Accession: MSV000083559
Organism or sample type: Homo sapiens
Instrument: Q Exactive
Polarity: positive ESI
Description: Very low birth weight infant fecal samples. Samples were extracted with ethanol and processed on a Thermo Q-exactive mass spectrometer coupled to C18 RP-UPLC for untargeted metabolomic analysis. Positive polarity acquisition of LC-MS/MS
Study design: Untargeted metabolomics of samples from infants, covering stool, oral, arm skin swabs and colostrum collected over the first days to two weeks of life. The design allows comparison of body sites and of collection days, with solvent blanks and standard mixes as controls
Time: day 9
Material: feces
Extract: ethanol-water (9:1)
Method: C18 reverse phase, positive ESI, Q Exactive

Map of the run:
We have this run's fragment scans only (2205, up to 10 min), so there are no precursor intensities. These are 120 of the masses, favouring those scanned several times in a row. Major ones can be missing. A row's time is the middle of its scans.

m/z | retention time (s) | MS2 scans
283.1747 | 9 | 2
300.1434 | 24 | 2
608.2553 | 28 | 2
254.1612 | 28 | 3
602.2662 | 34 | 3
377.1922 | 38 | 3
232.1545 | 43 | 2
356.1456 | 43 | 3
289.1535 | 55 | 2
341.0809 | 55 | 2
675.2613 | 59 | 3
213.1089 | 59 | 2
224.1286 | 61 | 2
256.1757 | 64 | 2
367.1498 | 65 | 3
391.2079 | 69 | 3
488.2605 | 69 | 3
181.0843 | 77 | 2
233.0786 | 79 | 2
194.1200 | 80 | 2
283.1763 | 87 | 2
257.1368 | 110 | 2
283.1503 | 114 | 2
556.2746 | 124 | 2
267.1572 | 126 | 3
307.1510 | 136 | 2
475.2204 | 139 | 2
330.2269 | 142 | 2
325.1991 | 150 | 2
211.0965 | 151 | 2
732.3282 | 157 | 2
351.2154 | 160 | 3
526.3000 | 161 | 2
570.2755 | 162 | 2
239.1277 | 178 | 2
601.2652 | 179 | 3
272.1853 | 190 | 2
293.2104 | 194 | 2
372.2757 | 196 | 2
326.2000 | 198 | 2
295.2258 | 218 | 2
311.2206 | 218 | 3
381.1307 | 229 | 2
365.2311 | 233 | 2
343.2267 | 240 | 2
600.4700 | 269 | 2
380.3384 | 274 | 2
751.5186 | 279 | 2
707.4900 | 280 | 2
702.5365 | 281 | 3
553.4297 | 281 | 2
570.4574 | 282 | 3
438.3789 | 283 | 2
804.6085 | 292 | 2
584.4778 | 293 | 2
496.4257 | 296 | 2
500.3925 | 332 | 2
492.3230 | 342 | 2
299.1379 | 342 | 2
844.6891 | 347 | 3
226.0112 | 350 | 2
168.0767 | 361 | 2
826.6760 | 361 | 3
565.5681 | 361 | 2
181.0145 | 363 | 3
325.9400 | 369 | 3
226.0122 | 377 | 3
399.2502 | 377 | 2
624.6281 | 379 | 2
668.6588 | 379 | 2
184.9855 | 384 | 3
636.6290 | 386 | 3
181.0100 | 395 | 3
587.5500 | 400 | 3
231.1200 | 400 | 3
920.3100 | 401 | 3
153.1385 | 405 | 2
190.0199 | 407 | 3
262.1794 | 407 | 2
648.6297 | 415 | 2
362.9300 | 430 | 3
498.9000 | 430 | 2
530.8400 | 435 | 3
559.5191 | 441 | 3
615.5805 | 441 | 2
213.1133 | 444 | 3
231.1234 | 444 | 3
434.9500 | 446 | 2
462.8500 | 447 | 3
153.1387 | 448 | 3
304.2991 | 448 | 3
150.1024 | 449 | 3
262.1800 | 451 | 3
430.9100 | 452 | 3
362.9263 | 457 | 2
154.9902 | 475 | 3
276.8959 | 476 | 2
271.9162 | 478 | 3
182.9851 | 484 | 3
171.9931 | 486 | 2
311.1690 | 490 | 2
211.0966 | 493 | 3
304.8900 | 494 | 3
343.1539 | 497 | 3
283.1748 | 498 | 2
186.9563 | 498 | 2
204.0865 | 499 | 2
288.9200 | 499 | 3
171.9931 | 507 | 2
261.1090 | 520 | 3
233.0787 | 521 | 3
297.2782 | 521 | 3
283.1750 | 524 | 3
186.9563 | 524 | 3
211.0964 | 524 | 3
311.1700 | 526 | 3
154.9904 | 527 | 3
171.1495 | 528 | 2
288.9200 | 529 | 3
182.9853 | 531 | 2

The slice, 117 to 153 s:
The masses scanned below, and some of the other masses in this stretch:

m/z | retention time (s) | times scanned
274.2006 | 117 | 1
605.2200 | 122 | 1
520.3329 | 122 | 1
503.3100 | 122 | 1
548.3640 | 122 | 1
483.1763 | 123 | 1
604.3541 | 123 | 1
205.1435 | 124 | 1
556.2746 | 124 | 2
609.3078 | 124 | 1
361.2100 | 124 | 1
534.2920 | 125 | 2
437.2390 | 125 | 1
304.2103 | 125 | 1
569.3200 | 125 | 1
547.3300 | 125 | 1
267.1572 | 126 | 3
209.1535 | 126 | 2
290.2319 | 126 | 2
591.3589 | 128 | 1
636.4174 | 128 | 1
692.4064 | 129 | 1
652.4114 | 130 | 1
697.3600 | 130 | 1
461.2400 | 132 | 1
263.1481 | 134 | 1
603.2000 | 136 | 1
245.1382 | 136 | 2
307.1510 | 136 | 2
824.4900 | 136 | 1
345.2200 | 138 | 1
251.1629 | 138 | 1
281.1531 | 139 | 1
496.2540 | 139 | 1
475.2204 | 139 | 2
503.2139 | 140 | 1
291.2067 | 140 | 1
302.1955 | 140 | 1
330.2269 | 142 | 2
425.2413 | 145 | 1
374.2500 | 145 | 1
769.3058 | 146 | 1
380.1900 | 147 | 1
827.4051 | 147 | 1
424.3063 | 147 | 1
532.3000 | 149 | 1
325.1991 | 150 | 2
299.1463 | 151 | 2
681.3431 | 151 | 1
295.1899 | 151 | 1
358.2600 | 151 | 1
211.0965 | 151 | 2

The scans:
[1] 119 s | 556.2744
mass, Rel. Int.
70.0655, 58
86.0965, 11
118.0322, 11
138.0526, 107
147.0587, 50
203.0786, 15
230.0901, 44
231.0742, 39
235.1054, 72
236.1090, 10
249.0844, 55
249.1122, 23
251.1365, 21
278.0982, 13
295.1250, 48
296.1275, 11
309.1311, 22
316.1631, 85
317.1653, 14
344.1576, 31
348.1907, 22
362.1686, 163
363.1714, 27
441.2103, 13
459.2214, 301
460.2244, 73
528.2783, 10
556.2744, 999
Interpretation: Likely formula C26H39N5O7 ([M+Na]+, ion C26H39N5NaO7+). (p = 0.96). Likely class: Polypeptides.
Fragment ions: 70.0655 = C4H8N+ | 138.0526 = C5H9NNaO2+ | 230.0901 = C10H13N3NaO2+ | 231.0742 = C10H12N2NaO3+ | 235.1054 = C10H16N2NaO3+ | 441.2103 = C21H30N4NaO5+ | 556.2744 = C26H39N5NaO7+ precursor
Possible structures for C26H39N5O7 [M+Na]+ (probability): CCC(C)C(NC(=O)C1CCCN1C(=O)C1CCC(=O)N1)C(=O)N1CCCC1C(=O)N1CCCC1C(=O)O (in silico) 0.09 | CC(C)CC(NC(=O)C1CCCN1C(=O)C1CCC(=O)N1)C(=O)N1CCCC1C(=O)N1CCCC1C(=O)O (in silico) 0.04 | other 0.87

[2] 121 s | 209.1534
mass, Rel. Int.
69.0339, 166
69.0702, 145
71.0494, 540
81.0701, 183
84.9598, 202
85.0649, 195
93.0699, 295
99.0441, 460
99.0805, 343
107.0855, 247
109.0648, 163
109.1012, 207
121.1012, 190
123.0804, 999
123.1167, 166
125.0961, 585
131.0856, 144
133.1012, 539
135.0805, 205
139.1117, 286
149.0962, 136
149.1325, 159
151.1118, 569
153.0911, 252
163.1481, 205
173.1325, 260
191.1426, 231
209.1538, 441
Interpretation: The ion is C13H21O2+. (p = 1.00).
Fragment ions: 69.0339 = C4H5O+ | 69.0702 = C5H9+ | 71.0494 = C4H7O+ | 81.0701 = C6H9+ | 85.0649 = C5H9O+ | 93.0699 = C7H9+ | 99.0441 = C5H7O2+ | 99.0805 = C6H11O+ | 107.0855 = C8H11+ | 109.0648 = C7H9O+ | 109.1012 = C8H13+ | 121.1012 = C9H13+ (C4H8O2 lost) | 123.0804 = C8H11O+ (C5H10O lost) | 123.1167 = C9H15+ (C4H6O2 lost) | 125.0961 = C8H13O+ (C5H8O lost) | 131.0856 = C10H11+ | 133.1012 = C10H13+ (C3H8O2 lost) | 135.0805 = C9H11O+ (C4H10O lost) | 139.1117 = C9H15O+ (C4H6O lost) | 149.0962 = C10H13O+ (C3H8O lost) | 149.1325 = C11H17+ (C2H4O2 lost) | 151.1118 = C10H15O+ (C3H6O lost) | 153.0911 = C9H13O2+ (C4H8 lost) | 163.1481 = C12H19+ (CH2O2 lost) | 173.1325 = C13H17+ (2 H2O lost) | 191.1426 = C13H19O+ (H2O lost) | 209.1538 = C13H21O2+ precursor

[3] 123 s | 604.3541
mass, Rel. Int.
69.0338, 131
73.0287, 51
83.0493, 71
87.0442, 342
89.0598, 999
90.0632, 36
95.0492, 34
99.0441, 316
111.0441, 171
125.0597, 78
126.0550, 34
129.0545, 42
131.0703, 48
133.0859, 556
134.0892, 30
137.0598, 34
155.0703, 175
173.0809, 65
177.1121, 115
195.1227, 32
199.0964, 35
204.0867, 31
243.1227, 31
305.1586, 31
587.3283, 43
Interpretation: Likely formula C26H50O14 ([M+NH4]+, ion C26H54NO14+). (p = 0.96).
Fragment ions: 69.0338 = C4H5O+ | 73.0287 = C3H5O2+ | 83.0493 = C5H7O+ | 87.0442 = C4H7O2+ | 89.0598 = C4H9O2+ | 99.0441 = C5H7O2+ | 111.0441 = C6H7O2+ | 125.0597 = C7H9O2+ | 129.0545 = C6H9O3+ | 131.0703 = C6H11O3+ | 133.0859 = C6H13O3+ | 155.0703 = C8H11O3+ | 173.0809 = C8H13O4+ | 177.1121 = C8H17O4+ | 587.3283 = C26H51O14+ (NH3 lost)

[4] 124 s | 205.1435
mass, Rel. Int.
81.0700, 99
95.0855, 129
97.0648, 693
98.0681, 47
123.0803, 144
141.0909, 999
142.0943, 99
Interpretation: Likely formula C10H20O4 ([M+H]+, ion C10H21O4+). (p = 0.99).
Fragment ions: 81.0700 = C6H9+ | 95.0855 = C7H11+ | 97.0648 = C6H9O+ | 123.0803 = C8H11O+ | 141.0909 = C8H13O2+

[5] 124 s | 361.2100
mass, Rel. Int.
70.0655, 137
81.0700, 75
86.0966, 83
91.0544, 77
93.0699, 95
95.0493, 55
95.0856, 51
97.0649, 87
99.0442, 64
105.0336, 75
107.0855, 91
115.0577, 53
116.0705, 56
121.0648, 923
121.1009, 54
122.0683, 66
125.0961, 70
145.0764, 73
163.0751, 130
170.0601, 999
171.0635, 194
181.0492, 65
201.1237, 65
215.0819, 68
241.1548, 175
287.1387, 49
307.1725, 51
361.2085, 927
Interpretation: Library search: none. Tentative formulas, best first: C20H29N2O4+, score 0.08. Low-mass fragments fit 121.1009 C9H13+, 116.0705 C5H10NO2+, 107.0855 C8H11+, 95.0856 C7H11+, 93.0699 C7H9+, 91.0544 C7H7+, 86.0966 C5H12N+, 81.0700 C6H9+, 70.0655 C4H8N+.

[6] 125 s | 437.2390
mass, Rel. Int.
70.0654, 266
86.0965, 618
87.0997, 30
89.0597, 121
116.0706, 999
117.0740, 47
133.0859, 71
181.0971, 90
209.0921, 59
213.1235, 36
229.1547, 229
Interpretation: Likely formula C21H32N4O6 ([M+H]+, ion C21H33N4O6+). (p = 0.95).
Fragment ions: 70.0654 = C4H8N+ | 86.0965 = C5H12N+ | 116.0706 = C5H10NO2+ | 181.0971 = C9H13N2O2+ | 209.0921 = C10H13N2O3+ | 229.1547 = C11H21N2O3+
Possible structures for C21H32N4O6 [M+H]+ (probability): CC(C)CC(NC(=O)C1CCCN1C(=O)C1CCC(=O)N1)C(=O)N1CCCC1C(=O)O (in silico) 0.16 | CCC(C)C(NC(=O)C1CCCN1C(=O)C1CCC(=O)N1)C(=O)N1CCCC1C(=O)O (in silico) 0.04 | other 0.80

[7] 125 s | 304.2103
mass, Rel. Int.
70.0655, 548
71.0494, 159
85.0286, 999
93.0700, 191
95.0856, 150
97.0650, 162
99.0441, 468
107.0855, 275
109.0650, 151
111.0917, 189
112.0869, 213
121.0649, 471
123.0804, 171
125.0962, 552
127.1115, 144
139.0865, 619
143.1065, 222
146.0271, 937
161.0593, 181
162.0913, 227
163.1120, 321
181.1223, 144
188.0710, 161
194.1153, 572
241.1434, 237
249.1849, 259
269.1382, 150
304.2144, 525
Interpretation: acylcarnitine; CAR 8:0;O; C15H29NO5; [M+H]+.
Fragment ions: 70.0655 = C4H8N+ | 71.0494 = C4H7O+ | 85.0286 = C4H5O2+ | 93.0700 = C7H9+ | 95.0856 = C7H11+ | 97.0650 = C6H9O+ | 99.0441 = C5H7O2+ | 107.0855 = C8H11+ | 109.0650 = C7H9O+ | 121.0649 = C8H9O+ | 123.0804 = C8H11O+ | 125.0962 = C8H13O+ | 127.1115 = C8H15O+ | 143.1065 = C8H15O2+ | 161.0593 = C10H9O2+ | 162.0913 = C10H12NO+ | 163.1120 = C11H15O+ | 241.1434 = C13H21O4+ | 304.2144 = C15H30NO5+ precursor

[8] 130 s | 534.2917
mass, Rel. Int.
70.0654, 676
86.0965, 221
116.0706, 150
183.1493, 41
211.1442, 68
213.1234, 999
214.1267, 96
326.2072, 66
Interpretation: Appears at about the same time as scan 1, and the two masses fit one molecule, C26H39N5O7, as [M+Na]+ there and [M+H]+ here. So this ion is probably C26H40N5O7+.
Fragment ions: 70.0654 = C4H8N+ | 86.0965 = C5H12N+ | 116.0706 = C5H10NO2+ | 183.1493 = C10H19N2O+ | 211.1442 = C11H19N2O2+ | 213.1234 = C10H17N2O3+ | 326.2072 = C16H28N3O4+

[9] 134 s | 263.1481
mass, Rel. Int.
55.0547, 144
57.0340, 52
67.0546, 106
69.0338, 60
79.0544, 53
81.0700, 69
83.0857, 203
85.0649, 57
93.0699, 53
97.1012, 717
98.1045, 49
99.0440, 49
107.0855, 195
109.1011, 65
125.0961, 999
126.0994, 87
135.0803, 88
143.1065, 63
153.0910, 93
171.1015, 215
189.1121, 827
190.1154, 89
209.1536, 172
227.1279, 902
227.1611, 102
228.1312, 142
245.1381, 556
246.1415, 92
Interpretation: C12H22O6, [M+H]+: MG 9:1;O2 or an isomer (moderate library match). Only the carbons, unsaturation and extra oxygens of the chain are known. Belongs to monoacylglycerol.
Fragment ions: 55.0547 = C4H7+ | 57.0340 = C3H5O+ | 67.0546 = C5H7+ | 69.0338 = C4H5O+ | 79.0544 = C6H7+ | 81.0700 = C6H9+ | 83.0857 = C6H11+ | 93.0699 = C7H9+ | 97.1012 = C7H13+ | 107.0855 = C8H11+ | 109.1011 = C8H13+ | 125.0961 = C8H13O+ | 135.0803 = C9H11O+ | 143.1065 = C8H15O2+ | 153.0910 = C9H13O2+ | 171.1015 = C9H15O3+ (C3H8O3 lost) | 189.1121 = C9H17O4+ (C3H6O2 lost) | 227.1279 = C12H19O4+ (2 H2O lost) | 245.1381 = C12H21O5+ (H2O lost)

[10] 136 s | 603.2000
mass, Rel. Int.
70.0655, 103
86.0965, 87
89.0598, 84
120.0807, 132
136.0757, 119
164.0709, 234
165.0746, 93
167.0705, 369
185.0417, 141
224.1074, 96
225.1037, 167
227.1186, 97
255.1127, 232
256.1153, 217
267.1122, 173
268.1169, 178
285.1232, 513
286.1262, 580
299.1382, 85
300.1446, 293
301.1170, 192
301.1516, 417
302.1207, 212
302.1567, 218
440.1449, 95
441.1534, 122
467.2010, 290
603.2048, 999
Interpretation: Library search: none. Formula: undetermined. Low-mass fragments fit 120.0807 C8H10N+, 89.0598 C4H9O2+, 86.0965 C5H12N+, 70.0655 C4H8N+. Often a marker: 120.0807 (phenylalanine immonium), 86.0965 (leucine or isoleucine immonium), 70.0655 (proline immonium); isomers are possible.

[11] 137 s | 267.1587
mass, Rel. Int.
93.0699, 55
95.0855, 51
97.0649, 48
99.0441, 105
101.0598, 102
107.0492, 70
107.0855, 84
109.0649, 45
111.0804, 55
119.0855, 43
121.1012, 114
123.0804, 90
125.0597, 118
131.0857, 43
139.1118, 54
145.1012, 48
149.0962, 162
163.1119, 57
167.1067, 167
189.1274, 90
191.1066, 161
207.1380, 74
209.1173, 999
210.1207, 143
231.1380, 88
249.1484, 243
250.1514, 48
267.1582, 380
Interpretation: The ion is C15H23O4+. (p = 1.00).
Fragment ions: 93.0699 = C7H9+ | 95.0855 = C7H11+ | 97.0649 = C6H9O+ | 99.0441 = C5H7O2+ | 101.0598 = C5H9O2+ | 107.0492 = C7H7O+ | 107.0855 = C8H11+ | 109.0649 = C7H9O+ | 111.0804 = C7H11O+ | 119.0855 = C9H11+ | 121.1012 = C9H13+ | 123.0804 = C8H11O+ | 125.0597 = C7H9O2+ | 131.0857 = C10H11+ | 139.1118 = C9H15O+ | 145.1012 = C11H13+ | 149.0962 = C10H13O+ | 163.1119 = C11H15O+ | 167.1067 = C10H15O2+ | 189.1274 = C13H17O+ (C2H6O3 lost) | 191.1066 = C12H15O2+ (C3H8O2 lost) | 207.1380 = C13H19O2+ (C2H4O2 lost) | 209.1173 = C12H17O3+ (C3H6O lost) | 231.1380 = C15H19O2+ (2 H2O lost) | 249.1484 = C15H21O3+ (H2O lost) | 267.1582 = C15H23O4+ precursor

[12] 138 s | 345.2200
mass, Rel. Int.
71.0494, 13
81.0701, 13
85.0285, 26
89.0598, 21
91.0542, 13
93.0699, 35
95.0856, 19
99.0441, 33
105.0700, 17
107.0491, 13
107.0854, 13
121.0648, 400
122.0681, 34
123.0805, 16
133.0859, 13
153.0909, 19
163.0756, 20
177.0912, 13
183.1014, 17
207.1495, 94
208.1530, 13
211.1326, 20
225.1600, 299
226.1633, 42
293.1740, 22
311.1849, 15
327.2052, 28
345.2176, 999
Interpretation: Likely formula C20H28N2O3 ([M+H]+, ion C20H29N2O3+). (p = 0.86).
Fragment ions: 85.0285 = C4H5O2+ | 93.0699 = C7H9+ | 95.0856 = C7H11+ | 99.0441 = C5H7O2+ | 105.0700 = C8H9+ | 121.0648 = C8H9O+ | 153.0909 = C9H13O2+ | 163.0756 = C10H11O2+ | 183.1014 = C10H15O3+ | 207.1495 = C12H19N2O+ | 211.1326 = C12H19O3+ | 225.1600 = C12H21N2O2+ | 327.2052 = C20H27N2O2+ (H2O lost) | 345.2176 = C20H29N2O3+ precursor

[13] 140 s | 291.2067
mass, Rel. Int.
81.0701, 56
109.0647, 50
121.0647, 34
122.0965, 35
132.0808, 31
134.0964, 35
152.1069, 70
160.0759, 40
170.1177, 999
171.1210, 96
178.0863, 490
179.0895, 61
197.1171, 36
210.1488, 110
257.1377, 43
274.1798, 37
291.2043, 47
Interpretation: Best ion formula, uncertain: C17H27N2O2+. This scan alone may not settle the call. (p = 0.79).
Fragment ions: 81.0701 = C6H9+ | 109.0647 = C7H9O+ | 152.1069 = C9H14NO+ | 160.0759 = C10H10NO+ | 170.1177 = C9H16NO2+ | 178.0863 = C10H12NO2+ | 210.1488 = C12H20NO2+ (C5H7N lost) | 291.2043 = C17H27N2O2+ precursor

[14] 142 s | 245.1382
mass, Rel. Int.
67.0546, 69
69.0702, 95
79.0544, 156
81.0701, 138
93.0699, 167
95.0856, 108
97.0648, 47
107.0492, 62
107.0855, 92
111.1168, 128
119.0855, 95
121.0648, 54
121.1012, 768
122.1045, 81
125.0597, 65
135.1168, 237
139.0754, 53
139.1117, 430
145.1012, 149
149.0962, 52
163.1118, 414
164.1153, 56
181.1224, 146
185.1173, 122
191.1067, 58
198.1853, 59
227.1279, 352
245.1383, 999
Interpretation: Comes out with scan 9, and the two masses fit one molecule, C12H22O6, as [M+H]+ there and [M+H-H2O]+ here. The ion is then C12H21O5+.
Fragment ions: 67.0546 = C5H7+ | 69.0702 = C5H9+ | 79.0544 = C6H7+ | 81.0701 = C6H9+ | 93.0699 = C7H9+ | 95.0856 = C7H11+ | 97.0648 = C6H9O+ | 107.0492 = C7H7O+ | 107.0855 = C8H11+ | 111.1168 = C8H15+ | 119.0855 = C9H11+ | 121.0648 = C8H9O+ | 121.1012 = C9H13+ | 125.0597 = C7H9O2+ | 135.1168 = C10H15+ | 139.0754 = C8H11O2+ | 139.1117 = C9H15O+ | 145.1012 = C11H13+ | 149.0962 = C10H13O+ | 163.1118 = C11H15O+ | 181.1224 = C11H17O2+ (CH2O2 + H2O lost) | 185.1173 = C10H17O3+ (C2H4O2 lost) | 191.1067 = C12H15O2+ (3 H2O lost) | 227.1279 = C12H19O4+ (H2O lost) | 245.1383 = C12H21O5+ precursor
Possible structures for C12H20O5 [M+H]+ (probability): Pandangolide 1a, CC1CCCCCC(O)C(=O)C(O)CC(=O)O1 0.09 | 6-[5-(carboxymethyl)oxolan-2-yl]hexanoic acid, O=C(O)CCCCCC1CCC(CC(=O)O)O1 0.05 | O=C(O)CCCCCCCC1OC(=O)CC1O 0.03 | other 0.83

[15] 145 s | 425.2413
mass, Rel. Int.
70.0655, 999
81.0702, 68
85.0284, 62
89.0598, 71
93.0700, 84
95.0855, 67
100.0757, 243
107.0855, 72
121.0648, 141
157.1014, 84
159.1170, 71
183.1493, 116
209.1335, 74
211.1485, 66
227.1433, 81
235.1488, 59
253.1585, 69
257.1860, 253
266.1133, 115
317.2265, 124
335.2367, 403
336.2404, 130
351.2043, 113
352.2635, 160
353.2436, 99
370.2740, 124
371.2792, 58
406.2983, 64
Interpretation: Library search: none. Formula: undetermined. Low-mass fragments fit 159.1170 C12H15+, 157.1014 C12H13+, 107.0855 C8H11+, 95.0855 C7H11+, 93.0700 C7H9+, 89.0598 C4H9O2+, 85.0284 C4H5O2+, 81.0702 C6H9+, 70.0655 C4H8N+. Often a marker: 70.0655 (proline immonium); isomers are possible.

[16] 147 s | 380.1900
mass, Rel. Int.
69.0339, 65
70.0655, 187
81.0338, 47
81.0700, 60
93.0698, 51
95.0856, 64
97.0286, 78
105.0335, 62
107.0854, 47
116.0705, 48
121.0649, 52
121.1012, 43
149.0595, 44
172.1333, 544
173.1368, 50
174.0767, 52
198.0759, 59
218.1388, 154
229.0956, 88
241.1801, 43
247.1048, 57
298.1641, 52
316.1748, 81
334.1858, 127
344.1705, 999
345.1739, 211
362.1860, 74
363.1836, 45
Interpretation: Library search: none. Tentative formulas, best first: C16H30NO9+, score 0.53. If C16H30NO9+: peaks explained: 344.1705 C16H26NO7+, 334.1858 C15H28NO7+, 316.1748 C15H26NO6+, 298.1641 C15H24NO5+, 241.1801 C14H25O3+, 218.1388 C10H20NO4+, 198.0759 C9H12NO4+, 174.0767 C7H12NO4+, 172.1333 C9H18NO2+, 149.0595 C9H9O2+, 121.1012 C9H13+, 121.0649 C8H9O+, 116.0705 C5H10NO2+, 107.0854 C8H11+, 105.0335 C7H5O+, 97.0286 C5H5O2+, 95.0856 C7H11+, 93.0698 C7H9+, 81.0700 C6H9+, 81.0338 C5H5O+, 70.0655 C4H8N+, 69.0339 C4H5O+. Precursor loses 2 H2O to 344.1705, CH2O2 to 334.1858, C6H10O5 to 218.1388.

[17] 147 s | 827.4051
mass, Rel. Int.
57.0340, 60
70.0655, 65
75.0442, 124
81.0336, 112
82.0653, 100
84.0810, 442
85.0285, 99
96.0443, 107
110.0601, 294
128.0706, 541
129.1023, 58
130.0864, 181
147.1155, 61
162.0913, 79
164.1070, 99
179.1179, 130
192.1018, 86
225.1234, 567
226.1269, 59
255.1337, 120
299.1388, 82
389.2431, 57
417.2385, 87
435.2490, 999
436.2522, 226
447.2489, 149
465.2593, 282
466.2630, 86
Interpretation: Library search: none. Formula: undetermined. Low-mass fragments fit 85.0285 C4H5O2+, 84.0810 C5H10N+, 82.0653 C5H8N+, 75.0442 C3H7O2+, 70.0655 C4H8N+, 57.0340 C3H5O+. Often a marker: 84.0810 (lysine or pipecolate immonium); isomers are possible.

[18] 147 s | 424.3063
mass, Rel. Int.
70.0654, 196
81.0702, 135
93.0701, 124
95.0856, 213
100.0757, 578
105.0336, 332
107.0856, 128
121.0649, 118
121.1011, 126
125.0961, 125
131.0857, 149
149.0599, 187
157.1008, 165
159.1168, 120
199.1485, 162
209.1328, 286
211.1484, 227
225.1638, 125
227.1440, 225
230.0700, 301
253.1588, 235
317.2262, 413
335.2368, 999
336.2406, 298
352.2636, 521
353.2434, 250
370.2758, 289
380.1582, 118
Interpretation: The ion is C24H42NO5+. (p = 0.99). Likely class: Steroids and steroid derivatives.
Fragment ions: 70.0654 = C4H8N+ | 81.0702 = C6H9+ | 93.0701 = C7H9+ | 95.0856 = C7H11+ | 100.0757 = C5H10NO+ | 105.0336 = C7H5O+ | 107.0856 = C8H11+ | 121.0649 = C8H9O+ | 121.1011 = C9H13+ | 125.0961 = C8H13O+ | 131.0857 = C10H11+ | 149.0599 = C9H9O2+ | 157.1008 = C12H13+ | 159.1168 = C12H15+ | 199.1485 = C15H19+ | 209.1328 = C16H17+ | 211.1484 = C16H19+ | 225.1638 = C17H21+ | 227.1440 = C16H19O+ | 335.2368 = C24H31O+ | 352.2636 = C24H34NO+ | 370.2758 = C24H36NO2+ (3 H2O lost)
Possible structures (probability): 7-Ketodeoxycholic acid, CC(CCC(=O)O)C1CCC2C3C(=O)CC4CC(O)CCC4(C)C3CC(O)C12C as [M+NH4]+ 0.07 | CC(CCC(N)=O)C1CCC2C3C(O)C(O)C4CC(O)CCC4(C)C3CC(O)C12C as [M+H]+ (in silico) 0.06 | CC(CCC(=O)O)C1CCC2C3C(CC(O)C12C)C1(C)CCC(O)CC1CC3(N)O as [M+H]+ 0.04 | other 0.83

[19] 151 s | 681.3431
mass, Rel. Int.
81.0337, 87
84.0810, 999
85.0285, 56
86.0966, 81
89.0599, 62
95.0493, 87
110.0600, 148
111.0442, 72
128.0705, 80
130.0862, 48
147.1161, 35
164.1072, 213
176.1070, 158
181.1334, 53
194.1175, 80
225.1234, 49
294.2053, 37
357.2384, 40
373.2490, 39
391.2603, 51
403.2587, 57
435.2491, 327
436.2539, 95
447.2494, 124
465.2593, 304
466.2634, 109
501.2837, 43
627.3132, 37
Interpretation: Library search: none. Formula: undetermined. Low-mass fragments fit 89.0599 C4H9O2+, 86.0966 C5H12N+, 85.0285 C4H5O2+, 84.0810 C5H10N+. Often a marker: 84.0810 (lysine or pipecolate immonium); isomers are possible.

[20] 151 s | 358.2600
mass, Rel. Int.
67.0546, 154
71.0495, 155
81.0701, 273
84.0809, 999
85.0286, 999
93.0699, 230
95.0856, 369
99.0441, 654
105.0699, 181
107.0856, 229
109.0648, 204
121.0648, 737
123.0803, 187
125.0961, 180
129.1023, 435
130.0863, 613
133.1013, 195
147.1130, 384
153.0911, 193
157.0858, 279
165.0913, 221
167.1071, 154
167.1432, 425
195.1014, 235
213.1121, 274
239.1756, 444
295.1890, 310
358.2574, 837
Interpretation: [M+H]+ of CAR 12:1;O, C19H35NO5 (rule-based lipid annotation). Only the carbons, unsaturation and extra oxygens of the chain are known.
Fragment ions: 67.0546 = C5H7+ | 71.0495 = C4H7O+ | 81.0701 = C6H9+ | 84.0809 = C5H10N+ | 85.0286 = C4H5O2+ | 93.0699 = C7H9+ | 95.0856 = C7H11+ | 99.0441 = C5H7O2+ | 105.0699 = C8H9+ | 107.0856 = C8H11+ | 109.0648 = C7H9O+ | 121.0648 = C8H9O+ | 123.0803 = C8H11O+ | 125.0961 = C8H13O+ | 130.0863 = C6H12NO2+ | 133.1013 = C10H13+ | 153.0911 = C9H13O2+ | 157.0858 = C8H13O3+ | 165.0913 = C10H13O2+ | 167.1071 = C10H15O2+ | 167.1432 = C11H19O+ | 195.1014 = C11H15O3+ | 213.1121 = C11H17O4+ | 295.1890 = C17H27O4+ | 358.2574 = C19H36NO5+ precursor

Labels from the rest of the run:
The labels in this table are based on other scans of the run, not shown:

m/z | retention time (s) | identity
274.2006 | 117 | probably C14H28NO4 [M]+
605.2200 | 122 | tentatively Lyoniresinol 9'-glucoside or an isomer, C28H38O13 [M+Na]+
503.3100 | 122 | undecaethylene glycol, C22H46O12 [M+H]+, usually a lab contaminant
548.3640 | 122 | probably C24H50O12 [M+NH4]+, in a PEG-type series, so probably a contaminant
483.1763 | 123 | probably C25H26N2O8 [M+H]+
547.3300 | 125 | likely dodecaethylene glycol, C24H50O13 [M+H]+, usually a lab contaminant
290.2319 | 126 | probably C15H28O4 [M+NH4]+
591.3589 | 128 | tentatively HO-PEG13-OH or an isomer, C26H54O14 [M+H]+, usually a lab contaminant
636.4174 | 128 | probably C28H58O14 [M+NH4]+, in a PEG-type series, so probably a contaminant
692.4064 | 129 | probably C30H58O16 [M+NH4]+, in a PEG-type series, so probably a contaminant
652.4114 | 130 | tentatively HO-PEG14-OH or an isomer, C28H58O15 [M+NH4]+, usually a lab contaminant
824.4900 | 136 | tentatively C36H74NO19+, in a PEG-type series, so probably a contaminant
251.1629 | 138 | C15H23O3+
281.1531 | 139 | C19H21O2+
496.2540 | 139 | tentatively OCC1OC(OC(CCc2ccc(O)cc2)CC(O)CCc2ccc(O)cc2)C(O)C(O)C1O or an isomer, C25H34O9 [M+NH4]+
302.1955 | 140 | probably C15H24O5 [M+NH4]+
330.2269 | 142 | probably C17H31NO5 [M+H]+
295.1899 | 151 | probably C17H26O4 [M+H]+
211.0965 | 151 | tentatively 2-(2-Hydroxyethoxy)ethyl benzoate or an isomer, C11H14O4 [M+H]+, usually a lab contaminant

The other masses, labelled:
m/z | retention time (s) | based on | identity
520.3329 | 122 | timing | probably [M+NH4]+ of the molecule that gives 503.3100 (undecaethylene glycol), usually a lab contaminant
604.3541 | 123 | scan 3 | probably C26H50O14 [M+NH4]+, in a PEG-type series, so probably a contaminant
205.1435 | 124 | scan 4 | probably C10H20O4 [M+H]+
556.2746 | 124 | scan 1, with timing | probably [M+Na]+ of the molecule that gives 534.2920 (C26H39N5O7)
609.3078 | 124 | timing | probably [M+Na]+ of the molecule that gives 604.3541 (C26H50O14), in a PEG-type series, so probably a contaminant
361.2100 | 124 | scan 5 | no label
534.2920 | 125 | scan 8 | probably C26H39N5O7 [M+H]+
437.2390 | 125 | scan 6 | probably C21H32N4O6 [M+H]+
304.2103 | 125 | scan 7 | CAR 8:0;O, C15H29NO5 [M+H]+
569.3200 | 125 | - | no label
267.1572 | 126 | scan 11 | C15H23O4+
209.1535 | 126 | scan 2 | C13H21O2+
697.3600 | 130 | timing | probably [M+Na]+ of the molecule that gives 692.4064 (C30H58O16), in a PEG-type series, so probably a contaminant
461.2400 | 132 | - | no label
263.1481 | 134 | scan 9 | tentatively MG 9:1;O2 or an isomer, C12H22O6 [M+H]+
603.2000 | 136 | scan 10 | no label
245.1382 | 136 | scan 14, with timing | probably [M+H-H2O]+ of the molecule that gives 263.1481 (tentatively MG 9:1;O2 or an isomer)
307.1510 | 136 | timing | probably [M+Na]+ of the molecule that gives 302.1955 (C15H24O5)
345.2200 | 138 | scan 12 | probably C20H28N2O3 [M+H]+
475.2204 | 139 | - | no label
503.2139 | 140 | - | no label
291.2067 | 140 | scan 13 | tentatively C17H27N2O2+
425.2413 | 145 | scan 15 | no label
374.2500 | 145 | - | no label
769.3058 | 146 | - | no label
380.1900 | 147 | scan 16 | no label
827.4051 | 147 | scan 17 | no label
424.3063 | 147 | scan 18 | C24H42NO5+
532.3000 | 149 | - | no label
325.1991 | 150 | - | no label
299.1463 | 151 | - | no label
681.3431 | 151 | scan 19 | no label
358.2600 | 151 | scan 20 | CAR 12:1;O, C19H35NO5 [M+H]+

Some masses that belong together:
- At 122 s, 2 masses probably come from one molecule, undecaethylene glycol (C22H46O12), usually a lab contaminant: 503.3100 [M+H]+ and 520.3329 [M+NH4]+.
- At 123 s, 2 masses probably come from one molecule, C26H50O14, in a PEG-type series, so probably a contaminant: 604.3541 [M+NH4]+ and 609.3078 [M+Na]+.
- At 125 s, 2 masses probably come from one molecule, C26H39N5O7: 534.2920 [M+H]+ and 556.2746 [M+Na]+.
- At 129 s, 2 masses probably come from one molecule, C30H58O16, in a PEG-type series, so probably a contaminant: 692.4064 [M+NH4]+ and 697.3600 [M+Na]+.
- At 134 s, 2 masses probably come from one molecule, tentatively MG 9:1;O2 or an isomer (C12H22O6): 263.1481 [M+H]+ and 245.1382 [M+H-H2O]+.
- At 140 s, 2 masses probably come from one molecule, C15H24O5: 302.1955 [M+NH4]+ and 307.1510 [M+Na]+.